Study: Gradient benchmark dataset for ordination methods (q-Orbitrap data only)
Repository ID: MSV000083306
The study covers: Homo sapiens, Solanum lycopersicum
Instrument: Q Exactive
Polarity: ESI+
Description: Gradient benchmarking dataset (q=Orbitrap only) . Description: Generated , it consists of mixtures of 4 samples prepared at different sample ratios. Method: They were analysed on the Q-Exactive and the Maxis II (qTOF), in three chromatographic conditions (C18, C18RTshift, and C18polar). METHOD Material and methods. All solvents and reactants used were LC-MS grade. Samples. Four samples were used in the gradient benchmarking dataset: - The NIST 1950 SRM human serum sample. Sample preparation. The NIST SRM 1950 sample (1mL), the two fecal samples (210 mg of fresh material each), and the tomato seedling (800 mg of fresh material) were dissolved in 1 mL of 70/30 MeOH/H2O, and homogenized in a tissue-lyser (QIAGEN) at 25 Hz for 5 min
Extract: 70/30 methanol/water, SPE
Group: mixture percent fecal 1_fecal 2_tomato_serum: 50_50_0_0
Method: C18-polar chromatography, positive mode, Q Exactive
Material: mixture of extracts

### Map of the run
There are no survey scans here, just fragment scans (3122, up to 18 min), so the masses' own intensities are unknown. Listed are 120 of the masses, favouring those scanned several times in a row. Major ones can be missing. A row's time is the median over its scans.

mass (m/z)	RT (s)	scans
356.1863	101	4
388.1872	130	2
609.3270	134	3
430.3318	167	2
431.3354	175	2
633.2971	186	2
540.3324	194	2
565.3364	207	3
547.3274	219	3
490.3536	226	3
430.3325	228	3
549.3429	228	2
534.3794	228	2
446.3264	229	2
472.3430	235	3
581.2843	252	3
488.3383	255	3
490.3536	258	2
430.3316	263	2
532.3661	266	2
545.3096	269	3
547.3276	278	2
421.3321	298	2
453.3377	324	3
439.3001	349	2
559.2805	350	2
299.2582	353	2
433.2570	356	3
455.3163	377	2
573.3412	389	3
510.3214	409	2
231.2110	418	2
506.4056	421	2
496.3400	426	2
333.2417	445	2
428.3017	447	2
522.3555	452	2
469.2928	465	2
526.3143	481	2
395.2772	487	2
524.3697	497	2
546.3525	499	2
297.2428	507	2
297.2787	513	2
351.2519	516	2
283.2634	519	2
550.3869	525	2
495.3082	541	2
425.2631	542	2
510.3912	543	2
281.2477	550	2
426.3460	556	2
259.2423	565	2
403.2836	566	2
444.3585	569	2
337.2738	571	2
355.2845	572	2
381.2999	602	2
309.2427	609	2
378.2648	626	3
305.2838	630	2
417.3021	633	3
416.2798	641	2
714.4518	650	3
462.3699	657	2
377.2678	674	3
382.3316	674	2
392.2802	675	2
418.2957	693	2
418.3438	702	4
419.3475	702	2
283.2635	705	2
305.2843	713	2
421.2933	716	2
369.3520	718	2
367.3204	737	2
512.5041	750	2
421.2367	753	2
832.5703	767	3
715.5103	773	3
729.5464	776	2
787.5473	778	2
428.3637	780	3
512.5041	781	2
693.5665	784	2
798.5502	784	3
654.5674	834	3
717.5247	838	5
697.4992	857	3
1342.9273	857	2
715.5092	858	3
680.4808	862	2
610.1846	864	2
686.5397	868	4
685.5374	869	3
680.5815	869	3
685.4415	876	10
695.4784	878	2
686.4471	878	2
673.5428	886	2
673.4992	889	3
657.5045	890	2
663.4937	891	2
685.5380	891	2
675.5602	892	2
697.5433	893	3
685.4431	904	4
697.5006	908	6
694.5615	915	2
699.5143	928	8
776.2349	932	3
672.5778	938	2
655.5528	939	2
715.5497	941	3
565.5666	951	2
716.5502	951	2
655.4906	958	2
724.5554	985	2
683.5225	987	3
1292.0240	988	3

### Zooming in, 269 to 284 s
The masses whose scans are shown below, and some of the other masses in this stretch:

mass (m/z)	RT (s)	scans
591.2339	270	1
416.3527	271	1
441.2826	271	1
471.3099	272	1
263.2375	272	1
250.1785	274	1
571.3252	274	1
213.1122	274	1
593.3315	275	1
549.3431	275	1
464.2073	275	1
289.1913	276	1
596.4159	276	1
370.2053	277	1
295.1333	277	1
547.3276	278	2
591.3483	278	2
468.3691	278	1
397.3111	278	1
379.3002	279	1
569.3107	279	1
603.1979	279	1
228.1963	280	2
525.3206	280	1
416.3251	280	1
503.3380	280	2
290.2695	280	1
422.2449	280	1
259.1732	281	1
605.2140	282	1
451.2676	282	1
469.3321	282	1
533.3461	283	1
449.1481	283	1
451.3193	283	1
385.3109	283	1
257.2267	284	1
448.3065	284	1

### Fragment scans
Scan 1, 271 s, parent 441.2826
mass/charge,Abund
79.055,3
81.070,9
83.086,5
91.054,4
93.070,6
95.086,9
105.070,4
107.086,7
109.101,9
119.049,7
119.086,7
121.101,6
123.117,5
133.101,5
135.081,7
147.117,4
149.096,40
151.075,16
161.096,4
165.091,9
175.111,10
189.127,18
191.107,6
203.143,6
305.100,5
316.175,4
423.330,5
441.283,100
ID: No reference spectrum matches. Tentative formulas, best first: C22H42NaO7+ 0.12; C28H41O2S+ 0.09. Low-mass fragments fit 165.091 C10H13O2+, 151.075 C9H11O2+, 149.096 C10H13O+, 147.117 C11H15+, 135.081 C9H11O+, 133.101 C10H13+, 123.117 C9H15+, 119.086 C9H11+, 109.101 C8H13+, 107.086 C8H11+, 105.070 C8H9+, 95.086 C7H11+, 93.070 C7H9+, 91.054 C7H7+, 83.086 C6H11+, 81.070 C6H9+, 79.055 C6H7+.

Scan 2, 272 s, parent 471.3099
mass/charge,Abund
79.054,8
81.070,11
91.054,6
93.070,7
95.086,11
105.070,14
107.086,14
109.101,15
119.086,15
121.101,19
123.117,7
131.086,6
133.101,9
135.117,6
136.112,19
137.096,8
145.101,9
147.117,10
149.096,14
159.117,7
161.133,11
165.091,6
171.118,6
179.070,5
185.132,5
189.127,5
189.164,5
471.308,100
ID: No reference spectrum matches. No confident formula. Low-mass fragments fit 165.091 C10H13O2+, 161.133 C12H17+, 159.117 C12H15+, 149.096 C10H13O+, 147.117 C11H15+, 145.101 C11H13+, 137.096 C9H13O+, 136.112 C9H14N+, 133.101 C10H13+, 131.086 C10H11+, 123.117 C9H15+, 119.086 C9H11+, 109.101 C8H13+, 107.086 C8H11+, 105.070 C8H9+, 95.086 C7H11+, 93.070 C7H9+, 91.054 C7H7+, 81.070 C6H9+, 79.054 C6H7+. Commonly read as 91.054 (benzyl or tropylium), though other structures fit.

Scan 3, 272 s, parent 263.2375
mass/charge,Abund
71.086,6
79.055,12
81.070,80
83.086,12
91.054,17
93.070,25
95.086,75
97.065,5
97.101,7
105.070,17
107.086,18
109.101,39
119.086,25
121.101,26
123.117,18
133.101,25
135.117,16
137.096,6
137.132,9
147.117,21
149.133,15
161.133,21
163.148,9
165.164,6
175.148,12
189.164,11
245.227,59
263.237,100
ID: Composition C18H31O+; not identified further. Likely class: Fatty Acyls.
Peak assignments: m/z 71.086 C5H11+; m/z 79.055 C6H7+; m/z 81.070 C6H9+; m/z 83.086 C6H11+; m/z 91.054 C7H7+; m/z 93.070 C7H9+; m/z 95.086 C7H11+; m/z 97.065 C6H9O+; m/z 97.101 C7H13+; m/z 105.070 C8H9+; m/z 107.086 C8H11+; m/z 109.101 C8H13+; m/z 119.086 C9H11+; m/z 123.117 C9H15+; m/z 133.101 C10H13+; m/z 137.096 C9H13O+; m/z 137.132 C10H17+; m/z 147.117 C11H15+; m/z 149.133 C11H17+; m/z 161.133 C12H17+; m/z 163.148 C12H19+; m/z 165.164 C12H21+ loss of C6H10O; m/z 175.148 C13H19+ loss of C5H12O; m/z 189.164 C14H21+ loss of C4H10O; m/z 245.227 C18H29+ loss of H2O; m/z 263.237 C18H31O+ precursor

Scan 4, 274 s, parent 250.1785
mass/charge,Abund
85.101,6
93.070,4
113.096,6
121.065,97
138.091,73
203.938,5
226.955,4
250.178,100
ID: Tentatively 13-aminotridec-8-enoic acid, NCCCCC=CCCCCCCC(=O)O or a related isomer (C13H25NO2, [M+Na]+). Another ion of the same compound would help confirm this.
Peak assignments: m/z 85.101 C6H13+; m/z 93.070 C7H9+; m/z 113.096 C7H13O+; m/z 121.065 C8H9O+; m/z 138.091 C8H12NO+; m/z 250.178 C13H25NNaO2+ precursor

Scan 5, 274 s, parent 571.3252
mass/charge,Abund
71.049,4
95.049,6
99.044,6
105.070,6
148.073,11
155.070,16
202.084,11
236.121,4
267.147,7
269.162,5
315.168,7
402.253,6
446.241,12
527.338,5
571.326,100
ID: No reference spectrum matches. No confident formula. Low-mass fragments fit 155.070 C8H11O3+, 105.070 C8H9+, 99.044 C5H7O2+, 95.049 C6H7O+, 71.049 C4H7O+.

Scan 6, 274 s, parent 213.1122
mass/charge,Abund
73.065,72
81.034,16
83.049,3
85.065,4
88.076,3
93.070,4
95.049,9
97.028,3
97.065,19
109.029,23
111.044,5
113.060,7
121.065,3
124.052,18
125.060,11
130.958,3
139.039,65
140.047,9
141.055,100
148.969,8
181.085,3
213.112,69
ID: Ion C11H17O4+, likely [M+H]+ of C11H16O4; structure open.
Peak assignments: m/z 73.065 C4H9O+; m/z 81.034 C5H5O+; m/z 85.065 C5H9O+; m/z 93.070 C7H9+; m/z 95.049 C6H7O+; m/z 97.065 C6H9O+; m/z 109.029 C6H5O2+; m/z 111.044 C6H7O2+; m/z 113.060 C6H9O2+; m/z 124.052 C7H8O2+•; m/z 125.060 C7H9O2+ loss of C4H8O2; m/z 139.039 C7H7O3+ loss of C4H10O; m/z 141.055 C7H9O3+ loss of C4H8O; m/z 213.112 C11H17O4+ precursor

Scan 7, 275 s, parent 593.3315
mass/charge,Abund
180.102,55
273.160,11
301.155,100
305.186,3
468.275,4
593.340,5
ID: Ion C33H45N4O6+, likely [M+H]+ of C33H44N4O6; structure open. Likely class: Tetrapyrroles and derivatives.
Peak assignments: m/z 180.102 C10H14NO2+; m/z 273.160 C16H21N2O2+; m/z 301.155 C17H21N2O3+; m/z 593.340 C33H45N4O6+ precursor

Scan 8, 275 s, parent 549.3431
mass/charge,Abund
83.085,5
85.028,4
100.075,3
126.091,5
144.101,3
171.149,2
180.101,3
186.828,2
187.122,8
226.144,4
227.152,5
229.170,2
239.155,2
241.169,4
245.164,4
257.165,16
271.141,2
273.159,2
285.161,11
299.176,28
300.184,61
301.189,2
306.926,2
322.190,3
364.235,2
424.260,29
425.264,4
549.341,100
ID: Ion formula probably C32H45N4O4+.
Peak assignments: m/z 83.085 C6H11+; m/z 85.028 C4H5O2+; m/z 100.075 C5H10NO+; m/z 126.091 C7H12NO+; m/z 144.101 C7H14NO2+; m/z 226.144 C12H20NO3+; m/z 241.169 C16H21N2+; m/z 257.165 C16H21N2O+; m/z 285.161 C17H21N2O2+; m/z 299.176 C18H23N2O2+; m/z 300.184 C18H24N2O2+•; m/z 424.260 C25H34N3O3+; m/z 549.341 C32H45N4O4+ precursor

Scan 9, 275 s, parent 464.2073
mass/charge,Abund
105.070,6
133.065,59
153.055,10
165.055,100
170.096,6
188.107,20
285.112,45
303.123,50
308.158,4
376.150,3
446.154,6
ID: Ion formula probably C27H30NO6+.
Peak assignments: m/z 105.070 C8H9+; m/z 133.065 C9H9O+; m/z 153.055 C8H9O3+; m/z 165.055 C9H9O3+; m/z 170.096 C12H12N+; m/z 188.107 C12H14NO+; m/z 285.112 C17H17O4+; m/z 303.123 C17H19O5+

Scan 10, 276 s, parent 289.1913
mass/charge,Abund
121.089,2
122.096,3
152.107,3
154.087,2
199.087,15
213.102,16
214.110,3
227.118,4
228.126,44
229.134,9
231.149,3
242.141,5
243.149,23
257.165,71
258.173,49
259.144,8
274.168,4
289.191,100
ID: Ion formula probably C17H25N2O2+. This scan alone may not settle the call.
Peak assignments: m/z 122.096 C8H12N+; m/z 227.118 C14H15N2O+; m/z 228.126 C14H16N2O+•; m/z 229.134 C14H17N2O+ loss of C3H8O; m/z 231.149 C14H19N2O+ loss of C3H6O; m/z 243.149 C15H19N2O+ loss of C2H6O; m/z 257.165 C16H21N2O+ loss of CH4O; m/z 258.173 C16H22N2O+•; m/z 259.144 C15H19N2O2+ loss of C2H6; m/z 289.191 C17H25N2O2+ precursor

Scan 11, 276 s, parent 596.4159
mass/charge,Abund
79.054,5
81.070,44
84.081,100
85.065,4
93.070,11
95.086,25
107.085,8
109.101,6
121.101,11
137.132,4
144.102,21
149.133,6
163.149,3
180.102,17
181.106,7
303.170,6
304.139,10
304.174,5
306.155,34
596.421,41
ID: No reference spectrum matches. Tentative formulas, best first: C33H58NO8+ 0.79. If C33H58NO8+: fragments: 306.155 C13H24NO7+, 304.139 C13H22NO7+, 180.102 C10H14NO2+, 149.133 C11H17+, 144.102 C7H14NO2+, 109.101 C8H13+, 107.085 C8H11+, 95.086 C7H11+, 93.070 C7H9+, 84.081 C5H10N+, 81.070 C6H9+, 79.054 C6H7+.

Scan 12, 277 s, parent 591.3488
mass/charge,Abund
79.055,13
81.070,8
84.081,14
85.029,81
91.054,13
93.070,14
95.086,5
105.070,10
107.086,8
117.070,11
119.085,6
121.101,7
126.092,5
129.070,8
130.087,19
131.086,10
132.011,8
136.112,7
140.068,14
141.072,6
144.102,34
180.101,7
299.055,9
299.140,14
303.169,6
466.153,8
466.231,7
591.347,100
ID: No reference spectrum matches. Tentative formulas, best first: C28H51N2O11+ 0.37. Low-mass fragments fit 144.102 C7H14NO2+, 136.112 C9H14N+, 131.086 C10H11+, 130.087 C6H12NO2+, 129.070 C10H9+, 126.092 C7H12NO+, 119.085 C9H11+, 117.070 C9H9+, 107.086 C8H11+, 105.070 C8H9+, 95.086 C7H11+, 93.070 C7H9+, 91.054 C7H7+, 85.029 C4H5O2+, 84.081 C5H10N+, 81.070 C6H9+, 79.055 C6H7+. Commonly read as 91.054 (benzyl or tropylium), 84.081 (lysine or pipecolate immonium), though other structures fit.

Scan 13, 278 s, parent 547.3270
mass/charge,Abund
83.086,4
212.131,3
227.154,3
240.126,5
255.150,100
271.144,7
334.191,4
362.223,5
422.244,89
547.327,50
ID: Ion C32H43N4O4+, likely [M+H]+ of C32H42N4O4; structure open.
Peak assignments: m/z 83.086 C6H11+; m/z 255.150 C16H19N2O+; m/z 271.144 C16H19N2O2+; m/z 334.191 C21H24N3O+; m/z 362.223 C23H28N3O+; m/z 422.244 C25H32N3O3+; m/z 547.327 C32H43N4O4+ precursor

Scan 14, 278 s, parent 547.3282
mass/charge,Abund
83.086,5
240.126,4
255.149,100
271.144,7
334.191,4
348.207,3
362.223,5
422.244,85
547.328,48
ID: Ion C32H43N4O4+, likely [M+H]+ of C32H42N4O4; structure open. Likely class: Tetrapyrroles and derivatives.
Peak assignments: m/z 83.086 C6H11+; m/z 255.149 C16H19N2O+; m/z 271.144 C16H19N2O2+; m/z 334.191 C21H24N3O+; m/z 362.223 C23H28N3O+; m/z 422.244 C25H32N3O3+; m/z 547.328 C32H43N4O4+ precursor

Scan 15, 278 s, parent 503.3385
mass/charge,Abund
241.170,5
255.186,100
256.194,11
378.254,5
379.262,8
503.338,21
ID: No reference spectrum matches. Tentative formulas, best first: C31H43N4O2+ 0.23.

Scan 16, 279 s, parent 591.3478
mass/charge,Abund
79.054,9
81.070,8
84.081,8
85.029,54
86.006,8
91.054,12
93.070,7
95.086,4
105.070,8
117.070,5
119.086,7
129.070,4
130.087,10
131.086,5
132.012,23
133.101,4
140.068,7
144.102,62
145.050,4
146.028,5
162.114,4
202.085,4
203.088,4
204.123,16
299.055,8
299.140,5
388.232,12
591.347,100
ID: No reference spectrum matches. Tentative formulas, best first: C32H51N2O6S+ 0.13. Low-mass fragments fit 145.050 C6H9O4+, 144.102 C7H14NO2+, 133.101 C10H13+, 131.086 C10H11+, 130.087 C6H12NO2+, 129.070 C10H9+, 119.086 C9H11+, 117.070 C9H9+, 105.070 C8H9+, 95.086 C7H11+, 93.070 C7H9+, 91.054 C7H7+, 85.029 C4H5O2+, 84.081 C5H10N+, 81.070 C6H9+, 79.054 C6H7+. Commonly read as 91.054 (benzyl or tropylium), though other structures fit.

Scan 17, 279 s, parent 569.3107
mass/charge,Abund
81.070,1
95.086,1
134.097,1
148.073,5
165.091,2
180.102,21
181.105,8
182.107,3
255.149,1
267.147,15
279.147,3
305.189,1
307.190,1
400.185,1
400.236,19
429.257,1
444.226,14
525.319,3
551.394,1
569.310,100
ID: Elutes with scan 13, and together they fit one molecule, C32H42N4O4, as [M+H]+ there and [M+Na]+ here. So this ion is probably C32H42N4NaO4+.
Peak assignments: m/z 95.086 C7H11+; m/z 134.097 C9H12N+; m/z 148.073 C7H11NNaO+; m/z 165.091 C10H13O2+; m/z 180.102 C10H14NO2+; m/z 255.149 C16H19N2O+; m/z 267.147 C15H20N2NaO+; m/z 279.147 C16H20N2NaO+; m/z 400.236 C24H31N3NaO+; m/z 444.226 C25H31N3NaO3+; m/z 525.319 C31H42N4NaO2+ loss of CO2; m/z 569.310 C32H42N4NaO4+ precursor

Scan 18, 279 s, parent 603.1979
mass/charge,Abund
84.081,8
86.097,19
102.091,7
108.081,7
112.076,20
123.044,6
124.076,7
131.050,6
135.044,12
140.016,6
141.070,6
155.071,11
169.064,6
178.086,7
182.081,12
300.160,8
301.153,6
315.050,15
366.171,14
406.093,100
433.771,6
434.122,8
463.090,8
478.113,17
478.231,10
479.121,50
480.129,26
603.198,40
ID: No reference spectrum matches. Tentative formulas, best first: C32H31N2O10+ 0.32. Low-mass fragments fit 155.071 C8H11O3+, 141.070 C11H9+, 124.076 C7H10NO+, 123.044 C7H7O2+, 112.076 C6H10NO+, 108.081 C7H10N+, 86.097 C5H12N+, 84.081 C5H10N+. Commonly read as 86.097 (leucine or isoleucine immonium), though other structures fit.

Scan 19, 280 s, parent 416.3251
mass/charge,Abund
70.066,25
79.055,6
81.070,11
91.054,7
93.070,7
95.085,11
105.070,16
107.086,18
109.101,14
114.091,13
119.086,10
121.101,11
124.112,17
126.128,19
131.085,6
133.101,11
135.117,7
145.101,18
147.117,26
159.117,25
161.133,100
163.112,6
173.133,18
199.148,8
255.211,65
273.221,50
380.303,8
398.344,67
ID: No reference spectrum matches. No confident formula. Low-mass fragments fit 173.133 C13H17+, 163.112 C11H15O+, 161.133 C12H17+, 159.117 C12H15+, 147.117 C11H15+, 145.101 C11H13+, 133.101 C10H13+, 131.085 C10H11+, 126.128 C8H16N+, 124.112 C8H14N+, 119.086 C9H11+, 114.091 C6H12NO+, 109.101 C8H13+, 107.086 C8H11+, 105.070 C8H9+, 95.085 C7H11+, 93.070 C7H9+, 91.054 C7H7+, 81.070 C6H9+, 79.055 C6H7+, 70.066 C4H8N+. Commonly read as 70.066 (proline immonium), though other structures fit.

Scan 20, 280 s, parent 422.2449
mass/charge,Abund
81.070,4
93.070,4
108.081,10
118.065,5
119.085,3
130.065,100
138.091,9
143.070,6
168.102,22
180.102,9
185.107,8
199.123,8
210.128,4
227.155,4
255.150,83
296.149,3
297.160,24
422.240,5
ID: Ion C25H32N3O3+, likely [M+H]+ of C25H31N3O3; structure open. This scan alone may not settle the call.
Peak assignments: m/z 108.081 C7H10N+; m/z 118.065 C8H8N+; m/z 130.065 C9H8N+; m/z 138.091 C8H12NO+; m/z 143.070 C7H11O3+; m/z 168.102 C9H14NO2+; m/z 180.102 C10H14NO2+; m/z 185.107 C12H13N2+; m/z 199.123 C13H15N2+; m/z 255.150 C16H19N2O+; m/z 297.160 C18H21N2O2+; m/z 422.240 C25H32N3O3+ precursor

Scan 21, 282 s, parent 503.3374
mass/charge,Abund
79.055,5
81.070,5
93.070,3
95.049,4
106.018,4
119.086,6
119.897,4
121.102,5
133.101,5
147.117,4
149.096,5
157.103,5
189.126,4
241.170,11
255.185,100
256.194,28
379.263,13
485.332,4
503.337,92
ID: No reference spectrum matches. No confident formula. Low-mass fragments fit 119.086 C9H11+, 81.070 C6H9+.

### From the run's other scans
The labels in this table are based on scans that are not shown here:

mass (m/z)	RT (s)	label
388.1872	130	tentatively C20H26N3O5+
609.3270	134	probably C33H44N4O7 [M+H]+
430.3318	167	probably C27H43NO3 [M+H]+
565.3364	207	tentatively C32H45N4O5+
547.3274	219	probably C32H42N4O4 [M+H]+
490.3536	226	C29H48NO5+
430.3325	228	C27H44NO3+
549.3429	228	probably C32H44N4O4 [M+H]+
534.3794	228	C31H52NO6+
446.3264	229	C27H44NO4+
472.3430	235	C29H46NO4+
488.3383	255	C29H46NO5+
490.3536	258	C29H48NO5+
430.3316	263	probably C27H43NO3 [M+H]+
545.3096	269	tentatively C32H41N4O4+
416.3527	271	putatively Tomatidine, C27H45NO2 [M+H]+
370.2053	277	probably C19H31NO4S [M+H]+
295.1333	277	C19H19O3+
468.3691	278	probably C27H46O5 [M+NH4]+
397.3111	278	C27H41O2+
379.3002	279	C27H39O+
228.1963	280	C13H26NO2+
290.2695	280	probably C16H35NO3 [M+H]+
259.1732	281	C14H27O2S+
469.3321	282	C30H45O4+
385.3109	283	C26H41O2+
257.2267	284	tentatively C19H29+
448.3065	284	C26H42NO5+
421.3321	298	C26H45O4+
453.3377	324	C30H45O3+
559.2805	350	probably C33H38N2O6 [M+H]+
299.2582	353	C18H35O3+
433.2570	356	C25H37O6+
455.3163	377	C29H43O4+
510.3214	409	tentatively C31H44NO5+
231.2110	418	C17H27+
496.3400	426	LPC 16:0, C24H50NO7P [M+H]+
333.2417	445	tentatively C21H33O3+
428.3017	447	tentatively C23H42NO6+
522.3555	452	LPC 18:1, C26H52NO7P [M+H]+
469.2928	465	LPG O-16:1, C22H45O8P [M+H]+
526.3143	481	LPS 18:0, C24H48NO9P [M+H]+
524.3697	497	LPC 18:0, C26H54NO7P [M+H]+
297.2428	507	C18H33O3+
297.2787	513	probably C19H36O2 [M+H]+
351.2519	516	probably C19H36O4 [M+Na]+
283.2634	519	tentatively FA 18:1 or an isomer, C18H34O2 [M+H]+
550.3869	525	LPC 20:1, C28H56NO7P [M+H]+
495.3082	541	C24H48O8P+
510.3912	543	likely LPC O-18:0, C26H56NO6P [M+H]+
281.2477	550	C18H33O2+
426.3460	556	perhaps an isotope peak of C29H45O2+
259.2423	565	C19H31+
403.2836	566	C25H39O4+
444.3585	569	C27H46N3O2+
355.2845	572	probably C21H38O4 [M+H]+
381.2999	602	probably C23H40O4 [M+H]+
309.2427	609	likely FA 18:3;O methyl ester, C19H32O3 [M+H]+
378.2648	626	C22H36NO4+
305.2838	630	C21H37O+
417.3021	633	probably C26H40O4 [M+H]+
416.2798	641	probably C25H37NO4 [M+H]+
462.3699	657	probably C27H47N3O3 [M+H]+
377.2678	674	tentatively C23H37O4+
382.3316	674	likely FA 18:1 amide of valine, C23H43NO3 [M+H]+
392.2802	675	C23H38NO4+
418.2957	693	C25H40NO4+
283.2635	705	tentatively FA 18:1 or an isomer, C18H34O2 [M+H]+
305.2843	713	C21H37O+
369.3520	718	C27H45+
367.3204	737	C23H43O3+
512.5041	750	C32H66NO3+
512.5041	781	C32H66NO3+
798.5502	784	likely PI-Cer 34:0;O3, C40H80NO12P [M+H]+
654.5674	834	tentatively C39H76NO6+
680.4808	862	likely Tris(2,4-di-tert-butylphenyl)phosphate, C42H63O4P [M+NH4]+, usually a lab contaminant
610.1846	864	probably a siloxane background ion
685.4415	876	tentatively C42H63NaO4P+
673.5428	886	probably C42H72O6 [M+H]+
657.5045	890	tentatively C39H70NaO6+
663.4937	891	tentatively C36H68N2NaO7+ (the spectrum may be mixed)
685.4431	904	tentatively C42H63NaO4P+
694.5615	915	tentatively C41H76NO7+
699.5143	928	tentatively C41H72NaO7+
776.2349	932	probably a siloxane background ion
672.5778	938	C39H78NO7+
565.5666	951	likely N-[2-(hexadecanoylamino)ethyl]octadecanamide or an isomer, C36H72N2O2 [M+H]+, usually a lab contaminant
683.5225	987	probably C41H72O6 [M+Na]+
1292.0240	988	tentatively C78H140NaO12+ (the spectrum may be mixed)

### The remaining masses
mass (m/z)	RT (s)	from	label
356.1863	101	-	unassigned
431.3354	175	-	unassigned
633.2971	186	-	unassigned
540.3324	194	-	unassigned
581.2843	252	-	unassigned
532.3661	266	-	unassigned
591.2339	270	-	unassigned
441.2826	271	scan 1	unassigned
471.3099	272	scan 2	unassigned
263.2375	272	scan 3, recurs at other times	C18H31O+ (perhaps background, or a peak's tail)
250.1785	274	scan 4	tentatively 13-aminotridec-8-enoic acid or an isomer, C13H25NO2 [M+Na]+
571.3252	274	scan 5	unassigned
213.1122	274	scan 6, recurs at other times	probably C11H16O4 [M+H]+ (perhaps background, or a peak's tail)
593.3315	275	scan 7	probably C33H44N4O6 [M+H]+
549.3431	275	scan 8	tentatively C32H45N4O4+
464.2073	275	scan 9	tentatively C27H30NO6+
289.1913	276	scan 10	tentatively C17H25N2O2+
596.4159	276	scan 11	unassigned
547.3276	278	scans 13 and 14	probably C32H42N4O4 [M+H]+
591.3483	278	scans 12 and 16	unassigned
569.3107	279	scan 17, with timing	probably [M+Na]+ of the molecule that gives 547.3276 (C32H42N4O4)
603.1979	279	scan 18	unassigned
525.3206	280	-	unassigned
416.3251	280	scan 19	unassigned
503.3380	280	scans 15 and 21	unassigned
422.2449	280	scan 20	probably C25H31N3O3 [M+H]+
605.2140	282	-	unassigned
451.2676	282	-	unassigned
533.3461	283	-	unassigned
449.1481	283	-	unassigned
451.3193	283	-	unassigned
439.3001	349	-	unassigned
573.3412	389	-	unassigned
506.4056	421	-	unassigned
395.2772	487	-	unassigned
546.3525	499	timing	probably [M+Na]+ of the molecule that gives 524.3697 (LPC 18:0)
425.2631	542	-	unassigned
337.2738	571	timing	probably [M+H-H2O]+ of the molecule that gives 355.2845 (C21H38O4)
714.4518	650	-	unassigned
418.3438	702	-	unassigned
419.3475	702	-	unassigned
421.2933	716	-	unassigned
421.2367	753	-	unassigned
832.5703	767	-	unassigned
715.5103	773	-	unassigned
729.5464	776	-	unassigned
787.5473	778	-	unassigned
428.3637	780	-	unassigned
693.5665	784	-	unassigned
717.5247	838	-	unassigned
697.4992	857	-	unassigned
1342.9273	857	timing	probably [2M+NH4]+ of the molecule that gives 680.4808 (likely Tris(2,4-di-tert-butylphenyl)phosphate), usually a lab contaminant
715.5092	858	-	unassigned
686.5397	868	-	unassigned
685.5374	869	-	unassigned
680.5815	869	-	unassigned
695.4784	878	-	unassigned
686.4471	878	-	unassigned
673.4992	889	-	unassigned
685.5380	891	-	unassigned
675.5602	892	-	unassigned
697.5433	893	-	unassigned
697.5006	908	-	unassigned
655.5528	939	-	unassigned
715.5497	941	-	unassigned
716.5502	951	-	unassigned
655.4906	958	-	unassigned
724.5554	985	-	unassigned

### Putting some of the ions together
- At 278 s, 2 masses probably come from one molecule, C32H42N4O4: 547.3276 [M+H]+ and 569.3107 [M+Na]+.
- At 497 s, 2 masses probably come from one molecule, LPC 18:0 (C26H54NO7P): 524.3697 [M+H]+ and 546.3525 [M+Na]+.
- At 572 s, 2 masses probably come from one molecule, C21H38O4: 355.2845 [M+H]+ and 337.2738 [M+H-H2O]+.
- At 862 s, 2 masses probably come from one molecule, likely Tris(2,4-di-tert-butylphenyl)phosphate (C42H63O4P), usually a lab contaminant: 680.4808 [M+NH4]+ and 1342.9273 [2M+NH4]+.